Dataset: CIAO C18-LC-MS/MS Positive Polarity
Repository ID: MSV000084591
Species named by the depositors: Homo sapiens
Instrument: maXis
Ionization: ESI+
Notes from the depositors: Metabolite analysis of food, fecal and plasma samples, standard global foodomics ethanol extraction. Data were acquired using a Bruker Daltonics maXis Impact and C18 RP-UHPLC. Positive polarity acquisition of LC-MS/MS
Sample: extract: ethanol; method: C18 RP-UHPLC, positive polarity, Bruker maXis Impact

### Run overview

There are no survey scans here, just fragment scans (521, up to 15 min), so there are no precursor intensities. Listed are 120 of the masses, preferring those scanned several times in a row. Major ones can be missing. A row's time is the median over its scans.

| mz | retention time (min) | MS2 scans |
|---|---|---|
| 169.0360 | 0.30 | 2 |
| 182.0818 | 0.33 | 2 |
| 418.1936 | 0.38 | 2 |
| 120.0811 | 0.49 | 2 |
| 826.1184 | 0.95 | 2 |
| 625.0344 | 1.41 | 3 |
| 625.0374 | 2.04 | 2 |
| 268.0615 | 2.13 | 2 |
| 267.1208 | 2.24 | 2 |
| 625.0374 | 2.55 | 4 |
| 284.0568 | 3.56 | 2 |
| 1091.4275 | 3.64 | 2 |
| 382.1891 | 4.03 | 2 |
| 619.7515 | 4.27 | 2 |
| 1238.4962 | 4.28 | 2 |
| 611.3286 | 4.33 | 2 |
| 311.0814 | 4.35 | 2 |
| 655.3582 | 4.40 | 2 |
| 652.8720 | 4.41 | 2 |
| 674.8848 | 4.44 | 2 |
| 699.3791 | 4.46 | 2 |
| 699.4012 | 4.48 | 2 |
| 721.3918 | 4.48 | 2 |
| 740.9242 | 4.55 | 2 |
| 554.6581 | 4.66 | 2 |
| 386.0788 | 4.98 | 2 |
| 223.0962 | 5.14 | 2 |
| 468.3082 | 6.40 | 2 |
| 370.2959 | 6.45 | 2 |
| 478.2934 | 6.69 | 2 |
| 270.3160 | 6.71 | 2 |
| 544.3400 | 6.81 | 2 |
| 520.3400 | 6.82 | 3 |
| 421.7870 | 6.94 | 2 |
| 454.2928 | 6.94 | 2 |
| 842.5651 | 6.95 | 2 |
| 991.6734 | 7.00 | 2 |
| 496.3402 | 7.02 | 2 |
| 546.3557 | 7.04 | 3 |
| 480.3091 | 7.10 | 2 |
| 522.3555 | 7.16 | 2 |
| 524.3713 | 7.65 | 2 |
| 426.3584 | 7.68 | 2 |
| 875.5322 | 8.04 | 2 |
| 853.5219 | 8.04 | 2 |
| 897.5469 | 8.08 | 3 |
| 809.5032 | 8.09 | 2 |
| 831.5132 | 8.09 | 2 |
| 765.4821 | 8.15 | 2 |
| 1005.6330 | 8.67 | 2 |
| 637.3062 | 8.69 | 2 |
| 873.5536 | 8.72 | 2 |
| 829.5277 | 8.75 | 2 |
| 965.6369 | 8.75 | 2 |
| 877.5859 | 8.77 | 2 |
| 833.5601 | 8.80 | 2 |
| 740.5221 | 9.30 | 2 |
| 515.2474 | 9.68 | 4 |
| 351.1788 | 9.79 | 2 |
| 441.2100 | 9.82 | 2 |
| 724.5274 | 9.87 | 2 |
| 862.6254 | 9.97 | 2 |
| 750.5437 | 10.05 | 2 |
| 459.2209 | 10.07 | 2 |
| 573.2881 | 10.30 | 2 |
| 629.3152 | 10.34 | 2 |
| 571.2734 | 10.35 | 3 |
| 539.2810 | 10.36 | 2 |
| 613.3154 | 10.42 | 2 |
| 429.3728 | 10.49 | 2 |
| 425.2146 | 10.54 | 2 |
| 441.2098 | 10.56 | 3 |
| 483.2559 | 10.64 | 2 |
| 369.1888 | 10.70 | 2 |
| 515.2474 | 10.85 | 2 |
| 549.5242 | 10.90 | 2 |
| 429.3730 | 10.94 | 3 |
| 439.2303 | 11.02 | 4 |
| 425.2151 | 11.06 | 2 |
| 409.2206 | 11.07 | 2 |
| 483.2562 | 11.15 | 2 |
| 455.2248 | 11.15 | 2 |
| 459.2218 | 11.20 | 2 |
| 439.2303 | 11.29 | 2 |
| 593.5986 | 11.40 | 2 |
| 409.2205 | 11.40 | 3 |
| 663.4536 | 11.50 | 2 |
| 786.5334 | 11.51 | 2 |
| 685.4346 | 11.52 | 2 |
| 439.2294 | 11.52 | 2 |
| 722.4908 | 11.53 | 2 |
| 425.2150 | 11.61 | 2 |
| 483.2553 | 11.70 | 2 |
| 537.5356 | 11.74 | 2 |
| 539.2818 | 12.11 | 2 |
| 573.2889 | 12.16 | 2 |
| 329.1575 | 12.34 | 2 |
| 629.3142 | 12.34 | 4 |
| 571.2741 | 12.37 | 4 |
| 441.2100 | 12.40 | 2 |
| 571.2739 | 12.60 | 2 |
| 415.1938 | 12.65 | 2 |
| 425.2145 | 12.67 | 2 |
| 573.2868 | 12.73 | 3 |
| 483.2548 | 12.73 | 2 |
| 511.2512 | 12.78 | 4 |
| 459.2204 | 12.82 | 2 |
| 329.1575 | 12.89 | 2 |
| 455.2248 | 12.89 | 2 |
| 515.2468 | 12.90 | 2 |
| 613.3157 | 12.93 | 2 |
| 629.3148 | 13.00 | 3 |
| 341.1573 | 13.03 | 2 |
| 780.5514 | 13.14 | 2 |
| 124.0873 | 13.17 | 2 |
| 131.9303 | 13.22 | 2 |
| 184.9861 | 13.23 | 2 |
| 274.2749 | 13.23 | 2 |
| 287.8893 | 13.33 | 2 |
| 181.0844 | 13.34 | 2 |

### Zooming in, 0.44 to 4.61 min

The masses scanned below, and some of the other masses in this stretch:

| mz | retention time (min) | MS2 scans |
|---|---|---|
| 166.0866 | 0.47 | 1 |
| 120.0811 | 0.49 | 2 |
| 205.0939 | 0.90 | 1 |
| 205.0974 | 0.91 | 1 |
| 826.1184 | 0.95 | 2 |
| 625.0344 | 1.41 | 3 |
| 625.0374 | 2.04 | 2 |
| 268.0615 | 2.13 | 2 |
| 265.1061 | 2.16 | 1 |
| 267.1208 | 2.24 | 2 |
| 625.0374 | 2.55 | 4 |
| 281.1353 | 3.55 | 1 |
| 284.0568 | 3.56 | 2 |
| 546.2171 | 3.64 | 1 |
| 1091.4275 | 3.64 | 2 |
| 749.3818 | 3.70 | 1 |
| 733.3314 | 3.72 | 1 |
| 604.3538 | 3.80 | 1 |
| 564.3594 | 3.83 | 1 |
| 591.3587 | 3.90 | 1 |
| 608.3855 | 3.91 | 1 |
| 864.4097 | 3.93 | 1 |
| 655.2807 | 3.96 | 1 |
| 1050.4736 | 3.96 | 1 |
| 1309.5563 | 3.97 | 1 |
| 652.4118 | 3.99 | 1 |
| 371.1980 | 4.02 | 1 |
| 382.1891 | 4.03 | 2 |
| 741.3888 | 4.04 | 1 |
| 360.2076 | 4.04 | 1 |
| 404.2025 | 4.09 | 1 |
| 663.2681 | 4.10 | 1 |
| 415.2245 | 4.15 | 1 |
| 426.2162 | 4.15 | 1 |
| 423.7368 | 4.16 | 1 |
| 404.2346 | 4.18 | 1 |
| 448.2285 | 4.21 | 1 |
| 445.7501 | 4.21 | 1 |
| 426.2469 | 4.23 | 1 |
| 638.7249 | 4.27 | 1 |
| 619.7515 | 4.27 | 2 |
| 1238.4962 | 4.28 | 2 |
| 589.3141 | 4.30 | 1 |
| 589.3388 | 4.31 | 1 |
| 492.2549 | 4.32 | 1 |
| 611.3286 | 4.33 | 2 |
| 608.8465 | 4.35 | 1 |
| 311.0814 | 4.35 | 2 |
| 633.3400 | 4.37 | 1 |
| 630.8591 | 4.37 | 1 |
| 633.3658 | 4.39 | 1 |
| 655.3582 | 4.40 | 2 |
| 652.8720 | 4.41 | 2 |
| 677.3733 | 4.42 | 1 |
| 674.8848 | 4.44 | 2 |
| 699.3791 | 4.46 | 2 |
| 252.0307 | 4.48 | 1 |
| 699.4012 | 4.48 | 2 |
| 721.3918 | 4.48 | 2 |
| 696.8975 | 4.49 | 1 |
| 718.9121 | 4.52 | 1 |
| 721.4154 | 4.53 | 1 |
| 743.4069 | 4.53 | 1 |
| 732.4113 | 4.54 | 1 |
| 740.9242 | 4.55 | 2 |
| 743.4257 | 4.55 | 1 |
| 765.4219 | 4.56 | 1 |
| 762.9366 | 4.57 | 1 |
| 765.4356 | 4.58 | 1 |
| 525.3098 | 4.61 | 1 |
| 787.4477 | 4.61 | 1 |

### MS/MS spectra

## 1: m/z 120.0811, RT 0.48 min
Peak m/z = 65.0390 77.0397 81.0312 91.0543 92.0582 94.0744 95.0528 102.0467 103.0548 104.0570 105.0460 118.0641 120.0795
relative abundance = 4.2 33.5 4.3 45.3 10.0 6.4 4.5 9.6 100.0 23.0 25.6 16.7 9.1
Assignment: The ion is C8H10N+. This scan alone may not settle the call.
Assigned peaks:
- 65.0390 C5H5+ (C3H5N lost)
- 77.0397 C6H5+ (C2H5N lost)
- 91.0543 C7H7+ (CH3N lost)
- 103.0548 C8H7+ (NH3 lost)

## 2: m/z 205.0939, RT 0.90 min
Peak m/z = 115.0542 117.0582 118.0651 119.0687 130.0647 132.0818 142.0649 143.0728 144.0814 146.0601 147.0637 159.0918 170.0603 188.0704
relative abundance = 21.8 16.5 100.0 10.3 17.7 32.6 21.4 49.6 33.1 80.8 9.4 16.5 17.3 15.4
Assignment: Fragments with one fitting formula: 144.0814 C10H10N+, 132.0818 C9H10N+.

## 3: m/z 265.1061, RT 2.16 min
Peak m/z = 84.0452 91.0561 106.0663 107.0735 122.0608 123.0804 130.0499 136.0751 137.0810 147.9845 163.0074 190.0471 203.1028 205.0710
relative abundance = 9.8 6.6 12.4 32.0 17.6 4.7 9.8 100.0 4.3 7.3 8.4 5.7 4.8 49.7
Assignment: Fragments with one fitting formula: 130.0499 C5H8NO3+, 122.0608 C7H8NO+, 106.0663 C7H8N+, 84.0452 C4H6NO+.

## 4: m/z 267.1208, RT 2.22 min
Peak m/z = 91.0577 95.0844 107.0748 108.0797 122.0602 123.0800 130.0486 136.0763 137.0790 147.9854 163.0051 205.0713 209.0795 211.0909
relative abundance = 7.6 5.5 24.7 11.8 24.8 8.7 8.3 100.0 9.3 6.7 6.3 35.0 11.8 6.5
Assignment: Fragments with one fitting formula: 136.0763 C8H10NO+. Often a marker: 136.0763 (tyrosine immonium); isomers are possible.

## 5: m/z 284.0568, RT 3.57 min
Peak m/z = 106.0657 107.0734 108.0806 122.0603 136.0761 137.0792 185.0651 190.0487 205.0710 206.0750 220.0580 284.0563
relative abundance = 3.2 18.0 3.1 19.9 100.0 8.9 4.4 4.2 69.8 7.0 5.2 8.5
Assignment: [M+H]+ of C10H12F3NO3S; best candidate, uncertain: Cc1c(OCC(F)(F)F)ccnc1CS(C)(=O)=O.
Possible structures for C10H12F3NO3S [M+H]+ (probability):
- Cc1c(OCC(F)(F)F)ccnc1CS(C)(=O)=O: 0.55
- Cc1c(OCC(F)(F)F)ccnc1CS(=O)CO: 0.08
- something else: 0.37
Assigned peaks:
- 107.0734 C7H9N+•
- 122.0603 C7H8NO+
- 136.0761 C8H10NO+
- 190.0487 C8H7F3NO+ (C2H6O2S lost)
- 205.0710 C9H10F3NO+•
- 220.0580 C9H9F3NO2+ (CH4OS lost)
- 284.0563 precursor

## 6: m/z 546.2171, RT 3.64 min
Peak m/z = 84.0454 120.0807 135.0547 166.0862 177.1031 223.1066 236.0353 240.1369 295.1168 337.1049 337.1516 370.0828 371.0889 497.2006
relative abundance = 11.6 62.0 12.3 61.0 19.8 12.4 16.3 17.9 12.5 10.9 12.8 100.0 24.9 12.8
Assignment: Fragments with one fitting formula: 120.0807 C8H10N+, 84.0454 C4H6NO+. Often a marker: 120.0807 (phenylalanine immonium); isomers are possible.

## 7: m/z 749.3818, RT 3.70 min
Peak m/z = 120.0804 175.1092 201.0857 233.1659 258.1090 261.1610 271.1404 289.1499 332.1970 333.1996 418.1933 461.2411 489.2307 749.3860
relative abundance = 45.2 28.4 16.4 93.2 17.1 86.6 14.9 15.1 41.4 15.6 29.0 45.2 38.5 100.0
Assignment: Ion C34H53N8O11+, likely [M+H]+ of C34H52N8O11; structure open.
Assigned peaks:
- 120.0804 C8H10N+
- 175.1092 C7H15N2O3+
- 233.1659 C14H21N2O+
- 258.1090 C10H16N3O5+
- 261.1610 C15H21N2O2+
- 289.1499 C9H19N7O4+•
- 332.1970 C18H26N3O3+
- 489.2307 C19H33N6O9+
- 749.3860 precursor

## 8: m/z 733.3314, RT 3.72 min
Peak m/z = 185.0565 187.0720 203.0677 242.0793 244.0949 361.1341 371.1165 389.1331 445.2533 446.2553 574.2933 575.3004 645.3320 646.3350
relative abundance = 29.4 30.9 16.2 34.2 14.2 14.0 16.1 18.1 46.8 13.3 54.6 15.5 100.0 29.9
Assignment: Unassigned.

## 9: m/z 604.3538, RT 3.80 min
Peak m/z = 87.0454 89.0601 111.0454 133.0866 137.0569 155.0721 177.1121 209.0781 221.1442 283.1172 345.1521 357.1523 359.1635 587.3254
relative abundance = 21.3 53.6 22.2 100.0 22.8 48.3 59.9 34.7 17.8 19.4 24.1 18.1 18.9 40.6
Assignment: Fragments with one fitting formula: 133.0866 C6H13O3+, 89.0601 C4H9O2+. Often a marker: 133.0866 (polyethylene glycol unit), 89.0601 (polyethylene glycol unit); isomers are possible.

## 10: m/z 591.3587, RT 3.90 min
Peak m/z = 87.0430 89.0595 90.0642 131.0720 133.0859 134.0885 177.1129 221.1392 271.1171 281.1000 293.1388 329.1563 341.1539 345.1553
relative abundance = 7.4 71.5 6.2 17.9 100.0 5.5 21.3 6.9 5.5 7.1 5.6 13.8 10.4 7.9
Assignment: [M+H]+ of C26H54O14; best candidate, uncertain: HO-PEG13-OH, OCCOCCOCCOCCOCCOCCOCCOCCOCCOCCOCCOCCOCCO. This ion alone may not settle the call.
Assigned peaks:
- 89.0595 C4H9O2+
- 133.0859 C6H13O3+
- 177.1129 C8H17O4+
- 221.1392 C10H21O5+
- 271.1171 C13H19O6+
- 293.1388 C16H21O5+

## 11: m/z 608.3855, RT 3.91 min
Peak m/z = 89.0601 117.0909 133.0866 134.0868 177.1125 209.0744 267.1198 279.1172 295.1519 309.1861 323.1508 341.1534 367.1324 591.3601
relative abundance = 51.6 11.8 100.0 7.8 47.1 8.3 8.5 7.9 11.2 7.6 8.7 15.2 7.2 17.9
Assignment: Elutes with scan 10, and the two masses fit one molecule, C26H54O14, as [M+H]+ there and [M+NH4]+ here. Likely HO-PEG13-OH, OCCOCCOCCOCCOCCOCCOCCOCCOCCOCCOCCOCCOCCO (C26H54O14, [M+NH4]+). Likely class: Organooxygen compounds.
Possible structures for C26H54O14 [M+NH4]+ (probability):
- HO-PEG13-OH, OCCOCCOCCOCCOCCOCCOCCOCCOCCOCCOCCOCCOCCO: 0.86
- something else: 0.14
Assigned peaks:
- 89.0601 C4H9O2+ from *CCOCCO
- 117.0909 C6H13O2+
- 133.0866 C6H13O3+ from *CCOCCOCCO
- 177.1125 C8H17O4+ from *CCOCCOCCOCCO
- 309.1861 C21H25O2+
- 323.1508 C17H23O6+
- 591.3601 C26H55O14+ (NH3 lost)

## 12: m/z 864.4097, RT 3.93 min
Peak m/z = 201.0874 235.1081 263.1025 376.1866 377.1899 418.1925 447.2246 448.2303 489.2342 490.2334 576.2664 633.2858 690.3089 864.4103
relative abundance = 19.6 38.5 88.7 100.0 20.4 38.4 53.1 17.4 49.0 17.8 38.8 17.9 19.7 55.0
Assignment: Tentative composition C38H58N9O14+.
Possible structures for C38H57N9O14 [M+H]+ (probability):
- CC(C)CC(NC(=O)C(Cc1ccccc1)NC(=O)C(N)CC(=O)O)C(=O)NC(C)C(=O)NC(CCC(=O)O)C(=O)NCC(=O)NCC(=O)NCC(=O)NC(C(=O)O)C(C)C (in silico): 0.15
- something else: 0.85
Assigned peaks:
- 201.0874 C8H13N2O4+
- 235.1081 C12H15N2O3+
- 263.1025 C13H15N2O4+
- 864.4103 precursor

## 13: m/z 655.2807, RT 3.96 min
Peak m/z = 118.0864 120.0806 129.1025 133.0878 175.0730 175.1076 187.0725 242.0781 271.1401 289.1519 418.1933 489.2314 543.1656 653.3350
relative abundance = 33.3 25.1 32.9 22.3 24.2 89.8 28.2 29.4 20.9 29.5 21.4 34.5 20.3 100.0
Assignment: Fragments with one fitting formula: 120.0806 C8H10N+, 118.0864 C5H12NO2+. Often a marker: 120.0806 (phenylalanine immonium); isomers are possible.

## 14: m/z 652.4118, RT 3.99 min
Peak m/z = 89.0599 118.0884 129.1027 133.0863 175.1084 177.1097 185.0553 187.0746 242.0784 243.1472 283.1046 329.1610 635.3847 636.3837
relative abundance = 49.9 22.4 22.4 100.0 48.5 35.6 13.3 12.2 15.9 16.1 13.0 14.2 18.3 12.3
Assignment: Likely HO-PEG14-OH, OCCOCCOCCOCCOCCOCCOCCOCCOCCOCCOCCOCCOCCOCCO (C28H58O15, [M+NH4]+). Likely class: Organooxygen compounds.
Possible structures for C28H58O15 [M+NH4]+ (probability):
- HO-PEG14-OH, OCCOCCOCCOCCOCCOCCOCCOCCOCCOCCOCCOCCOCCOCCO: 0.85
- something else: 0.15
Assigned peaks:
- 89.0599 C4H9O2+ from *CCOCCO
- 133.0863 C6H13O3+ from *CCOCCOCCO
- 242.0784 C11H14O6+•
- 283.1046 C10H19O9+
- 329.1610 C16H25O7+
- 635.3847 C28H59O15+ (NH3 lost)
- 636.3837 C27H58NO15+ (CH4 lost)

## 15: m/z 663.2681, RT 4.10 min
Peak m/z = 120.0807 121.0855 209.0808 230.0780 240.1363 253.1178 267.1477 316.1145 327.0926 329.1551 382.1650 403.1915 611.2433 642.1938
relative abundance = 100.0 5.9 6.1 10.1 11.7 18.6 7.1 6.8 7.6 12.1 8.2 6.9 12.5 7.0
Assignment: Fragments with one fitting formula: 120.0807 C8H10N+. Often a marker: 120.0807 (phenylalanine immonium); isomers are possible.

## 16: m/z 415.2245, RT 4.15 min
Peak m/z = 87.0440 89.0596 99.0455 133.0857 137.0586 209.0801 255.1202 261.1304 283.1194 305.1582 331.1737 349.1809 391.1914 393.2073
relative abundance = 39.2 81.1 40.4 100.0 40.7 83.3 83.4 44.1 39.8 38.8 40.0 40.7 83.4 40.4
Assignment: Fragments with one fitting formula: 89.0596 C4H9O2+, 87.0440 C4H7O2+. Often a marker: 89.0596 (polyethylene glycol unit); isomers are possible.

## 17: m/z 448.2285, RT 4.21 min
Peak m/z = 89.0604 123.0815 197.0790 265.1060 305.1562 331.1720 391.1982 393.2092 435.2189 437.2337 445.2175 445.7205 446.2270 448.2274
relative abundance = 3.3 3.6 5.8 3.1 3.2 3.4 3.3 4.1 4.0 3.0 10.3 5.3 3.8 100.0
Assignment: Fragments with one fitting formula: 89.0604 C4H9O2+. Often a marker: 89.0604 (polyethylene glycol unit); isomers are possible.

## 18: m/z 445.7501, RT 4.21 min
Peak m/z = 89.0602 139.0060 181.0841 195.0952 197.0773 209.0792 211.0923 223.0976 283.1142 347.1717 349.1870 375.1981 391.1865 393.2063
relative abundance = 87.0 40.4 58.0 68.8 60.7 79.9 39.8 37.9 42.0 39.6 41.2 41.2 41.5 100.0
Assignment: Fragments with one fitting formula: 89.0602 C4H9O2+. Often a marker: 89.0602 (polyethylene glycol unit); isomers are possible.

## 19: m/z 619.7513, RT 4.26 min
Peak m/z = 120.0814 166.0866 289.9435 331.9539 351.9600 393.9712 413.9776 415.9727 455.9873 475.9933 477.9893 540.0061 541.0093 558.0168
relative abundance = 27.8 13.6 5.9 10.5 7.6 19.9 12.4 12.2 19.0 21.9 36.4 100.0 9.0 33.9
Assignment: Likely inorganic or metal-containing ion.

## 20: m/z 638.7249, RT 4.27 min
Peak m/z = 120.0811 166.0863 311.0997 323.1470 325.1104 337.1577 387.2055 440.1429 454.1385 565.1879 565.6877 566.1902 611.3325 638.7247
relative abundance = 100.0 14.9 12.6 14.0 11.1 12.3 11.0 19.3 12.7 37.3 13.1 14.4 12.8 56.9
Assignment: Fragments with one fitting formula: 120.0811 C8H10N+. Often a marker: 120.0811 (phenylalanine immonium); isomers are possible.

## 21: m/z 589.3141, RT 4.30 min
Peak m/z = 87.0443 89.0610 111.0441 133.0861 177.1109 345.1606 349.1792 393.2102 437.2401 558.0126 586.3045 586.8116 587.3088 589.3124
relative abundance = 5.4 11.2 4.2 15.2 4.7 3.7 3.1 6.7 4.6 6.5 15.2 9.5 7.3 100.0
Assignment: Fragments with one fitting formula: 87.0443 C4H7O2+.

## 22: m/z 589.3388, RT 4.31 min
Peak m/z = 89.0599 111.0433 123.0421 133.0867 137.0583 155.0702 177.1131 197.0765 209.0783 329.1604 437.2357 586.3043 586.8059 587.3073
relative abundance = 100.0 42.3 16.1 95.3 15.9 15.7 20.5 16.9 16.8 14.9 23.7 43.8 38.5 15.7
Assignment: Fragments with one fitting formula: 133.0867 C6H13O3+, 89.0599 C4H9O2+. Often a marker: 133.0867 (polyethylene glycol unit), 89.0599 (polyethylene glycol unit); isomers are possible.

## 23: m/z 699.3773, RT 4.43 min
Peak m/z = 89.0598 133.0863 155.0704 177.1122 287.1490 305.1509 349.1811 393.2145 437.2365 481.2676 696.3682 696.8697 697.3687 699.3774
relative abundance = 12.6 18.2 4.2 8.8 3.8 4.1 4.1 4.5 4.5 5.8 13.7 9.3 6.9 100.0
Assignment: Fragments with one fitting formula: 89.0598 C4H9O2+. Often a marker: 89.0598 (polyethylene glycol unit); isomers are possible.

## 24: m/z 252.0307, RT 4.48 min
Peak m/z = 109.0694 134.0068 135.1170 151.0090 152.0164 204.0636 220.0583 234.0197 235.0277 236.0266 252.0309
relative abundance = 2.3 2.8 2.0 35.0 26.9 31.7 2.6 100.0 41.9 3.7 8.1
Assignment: Precursor loses H2O to 234.0197. Ranked ion formulas (unconfirmed): C9H11NNaO4S+, score 0.28.

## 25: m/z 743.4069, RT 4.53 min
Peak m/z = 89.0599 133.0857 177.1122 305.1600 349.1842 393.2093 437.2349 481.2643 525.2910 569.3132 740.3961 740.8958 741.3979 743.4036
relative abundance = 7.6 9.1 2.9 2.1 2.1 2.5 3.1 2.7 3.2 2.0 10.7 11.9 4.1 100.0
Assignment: Fragments with one fitting formula: 89.0599 C4H9O2+. Often a marker: 89.0599 (polyethylene glycol unit); isomers are possible.

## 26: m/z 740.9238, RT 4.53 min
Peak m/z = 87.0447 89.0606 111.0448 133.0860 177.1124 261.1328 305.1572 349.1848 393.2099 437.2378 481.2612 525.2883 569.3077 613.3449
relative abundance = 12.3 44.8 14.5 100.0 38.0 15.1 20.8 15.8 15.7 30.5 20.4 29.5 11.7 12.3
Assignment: Fragments with one fitting formula: 111.0448 C6H7O2+, 89.0606 C4H9O2+, 87.0447 C4H7O2+. Often a marker: 89.0606 (polyethylene glycol unit); isomers are possible.

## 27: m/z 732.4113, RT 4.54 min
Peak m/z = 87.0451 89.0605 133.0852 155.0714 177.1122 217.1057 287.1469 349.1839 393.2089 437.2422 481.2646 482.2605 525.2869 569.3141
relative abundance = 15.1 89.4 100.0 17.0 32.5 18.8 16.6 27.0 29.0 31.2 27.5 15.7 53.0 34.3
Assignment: Fragments with one fitting formula: 155.0714 C8H11O3+, 89.0605 C4H9O2+, 87.0451 C4H7O2+. Often a marker: 89.0605 (polyethylene glycol unit); isomers are possible.

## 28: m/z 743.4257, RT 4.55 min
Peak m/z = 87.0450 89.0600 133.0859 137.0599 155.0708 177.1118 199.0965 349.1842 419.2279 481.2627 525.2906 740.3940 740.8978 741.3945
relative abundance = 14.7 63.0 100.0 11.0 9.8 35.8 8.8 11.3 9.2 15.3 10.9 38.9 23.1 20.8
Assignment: Fragments with one fitting formula: 155.0708 C8H11O3+, 89.0600 C4H9O2+, 87.0450 C4H7O2+. Often a marker: 89.0600 (polyethylene glycol unit); isomers are possible.

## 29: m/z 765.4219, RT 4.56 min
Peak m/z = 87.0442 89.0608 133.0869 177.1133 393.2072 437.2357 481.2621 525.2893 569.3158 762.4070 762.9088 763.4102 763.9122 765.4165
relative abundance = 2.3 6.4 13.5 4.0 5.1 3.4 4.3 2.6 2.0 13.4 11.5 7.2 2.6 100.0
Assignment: Fragments with one fitting formula: 133.0869 C6H13O3+, 89.0608 C4H9O2+, 87.0442 C4H7O2+. Often a marker: 133.0869 (polyethylene glycol unit), 89.0608 (polyethylene glycol unit); isomers are possible.

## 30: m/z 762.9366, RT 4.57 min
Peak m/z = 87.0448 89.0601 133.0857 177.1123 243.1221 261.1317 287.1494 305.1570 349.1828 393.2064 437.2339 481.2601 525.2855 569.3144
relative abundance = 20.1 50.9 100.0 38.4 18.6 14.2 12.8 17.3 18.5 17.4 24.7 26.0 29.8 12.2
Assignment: Fragments with one fitting formula: 89.0601 C4H9O2+, 87.0448 C4H7O2+. Often a marker: 89.0601 (polyethylene glycol unit); isomers are possible.

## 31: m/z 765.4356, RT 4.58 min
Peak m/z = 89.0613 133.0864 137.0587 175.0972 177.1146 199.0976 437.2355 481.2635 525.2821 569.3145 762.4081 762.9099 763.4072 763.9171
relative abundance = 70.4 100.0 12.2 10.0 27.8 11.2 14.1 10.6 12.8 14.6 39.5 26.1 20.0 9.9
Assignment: Fragments with one fitting formula: 133.0864 C6H13O3+. Often a marker: 133.0864 (polyethylene glycol unit); isomers are possible.

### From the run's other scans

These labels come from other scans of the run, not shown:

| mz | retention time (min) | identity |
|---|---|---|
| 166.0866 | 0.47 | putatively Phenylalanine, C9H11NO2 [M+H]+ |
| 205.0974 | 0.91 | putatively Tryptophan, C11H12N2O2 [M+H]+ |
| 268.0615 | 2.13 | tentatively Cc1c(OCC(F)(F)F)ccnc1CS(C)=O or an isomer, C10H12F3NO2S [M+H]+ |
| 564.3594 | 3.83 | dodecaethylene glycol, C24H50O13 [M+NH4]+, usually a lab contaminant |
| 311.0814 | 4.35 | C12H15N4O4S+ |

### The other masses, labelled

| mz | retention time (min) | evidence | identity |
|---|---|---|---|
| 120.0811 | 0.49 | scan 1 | probably C8H10N+ |
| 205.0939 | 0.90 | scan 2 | no label |
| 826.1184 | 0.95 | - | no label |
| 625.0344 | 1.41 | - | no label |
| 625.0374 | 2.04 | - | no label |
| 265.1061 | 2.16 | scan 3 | no label |
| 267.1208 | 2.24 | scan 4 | no label |
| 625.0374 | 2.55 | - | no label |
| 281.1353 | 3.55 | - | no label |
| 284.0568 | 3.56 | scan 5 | tentatively Cc1c(OCC(F)(F)F)ccnc1CS(C)(=O)=O, C10H12F3NO3S [M+H]+ |
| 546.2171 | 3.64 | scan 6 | no label |
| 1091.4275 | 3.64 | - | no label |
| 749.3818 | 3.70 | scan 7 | probably C34H52N8O11 [M+H]+ |
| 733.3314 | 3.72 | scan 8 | no label |
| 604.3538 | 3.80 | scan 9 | no label |
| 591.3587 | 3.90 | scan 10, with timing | probably [M+H]+ of the molecule that gives 608.3855 (likely HO-PEG13-OH), usually a lab contaminant |
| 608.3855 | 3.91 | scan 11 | likely HO-PEG13-OH, C26H54O14 [M+NH4]+, usually a lab contaminant |
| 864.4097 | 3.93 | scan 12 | tentatively C38H58N9O14+ |
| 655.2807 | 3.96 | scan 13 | no label |
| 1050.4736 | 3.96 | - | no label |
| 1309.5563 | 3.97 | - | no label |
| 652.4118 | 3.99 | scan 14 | likely HO-PEG14-OH, C28H58O15 [M+NH4]+, usually a lab contaminant |
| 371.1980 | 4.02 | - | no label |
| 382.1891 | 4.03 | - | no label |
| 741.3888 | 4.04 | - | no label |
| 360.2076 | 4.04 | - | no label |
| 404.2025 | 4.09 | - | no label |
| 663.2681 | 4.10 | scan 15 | no label |
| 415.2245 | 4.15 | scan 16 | no label |
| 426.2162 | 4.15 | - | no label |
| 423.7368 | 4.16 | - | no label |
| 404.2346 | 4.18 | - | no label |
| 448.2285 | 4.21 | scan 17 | no label |
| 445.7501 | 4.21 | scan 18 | no label |
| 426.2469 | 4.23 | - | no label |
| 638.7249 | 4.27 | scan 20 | no label |
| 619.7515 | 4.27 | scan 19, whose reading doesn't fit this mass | no label |
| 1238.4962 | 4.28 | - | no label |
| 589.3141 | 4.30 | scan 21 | no label |
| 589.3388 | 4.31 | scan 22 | no label |
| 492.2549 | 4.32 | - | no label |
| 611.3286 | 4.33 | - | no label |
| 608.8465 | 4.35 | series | probably a PEG-type polymer or detergent, in a series with steps of C2H4O |
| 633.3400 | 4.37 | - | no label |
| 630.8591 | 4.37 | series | probably a PEG-type polymer or detergent, in a series with steps of C2H4O |
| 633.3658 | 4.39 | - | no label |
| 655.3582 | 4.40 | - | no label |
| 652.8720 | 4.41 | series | probably a PEG-type polymer or detergent, in a series with steps of C2H4O |
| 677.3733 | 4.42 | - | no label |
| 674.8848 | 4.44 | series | probably a PEG-type polymer or detergent, in a series with steps of C2H4O |
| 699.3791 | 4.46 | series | probably a PEG-type polymer or detergent, in a series with steps of C2H4O |
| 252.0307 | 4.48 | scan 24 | no label |
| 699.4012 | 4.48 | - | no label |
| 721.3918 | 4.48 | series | probably a PEG-type polymer or detergent, in a series with steps of C2H4O |
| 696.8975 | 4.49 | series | probably a PEG-type polymer or detergent, in a series with steps of C2H4O |
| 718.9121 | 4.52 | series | probably a PEG-type polymer or detergent, in a series with steps of C2H4O |
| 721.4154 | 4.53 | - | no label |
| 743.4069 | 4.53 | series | probably a PEG-type polymer or detergent, in a series with steps of C2H4O |
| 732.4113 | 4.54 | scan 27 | no label |
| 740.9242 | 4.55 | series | probably a PEG-type polymer or detergent, in a series with steps of C2H4O |
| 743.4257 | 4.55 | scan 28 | no label |
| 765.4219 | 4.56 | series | probably a PEG-type polymer or detergent, in a series with steps of C2H4O |
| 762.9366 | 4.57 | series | probably a PEG-type polymer or detergent, in a series with steps of C2H4O |
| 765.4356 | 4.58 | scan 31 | no label |
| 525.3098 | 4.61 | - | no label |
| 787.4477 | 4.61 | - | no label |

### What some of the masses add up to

- At 3.91 min, 2 masses probably come from one molecule, likely HO-PEG13-OH (C26H54O14), usually a lab contaminant: 608.3855 [M+NH4]+ and 591.3587 [M+H]+.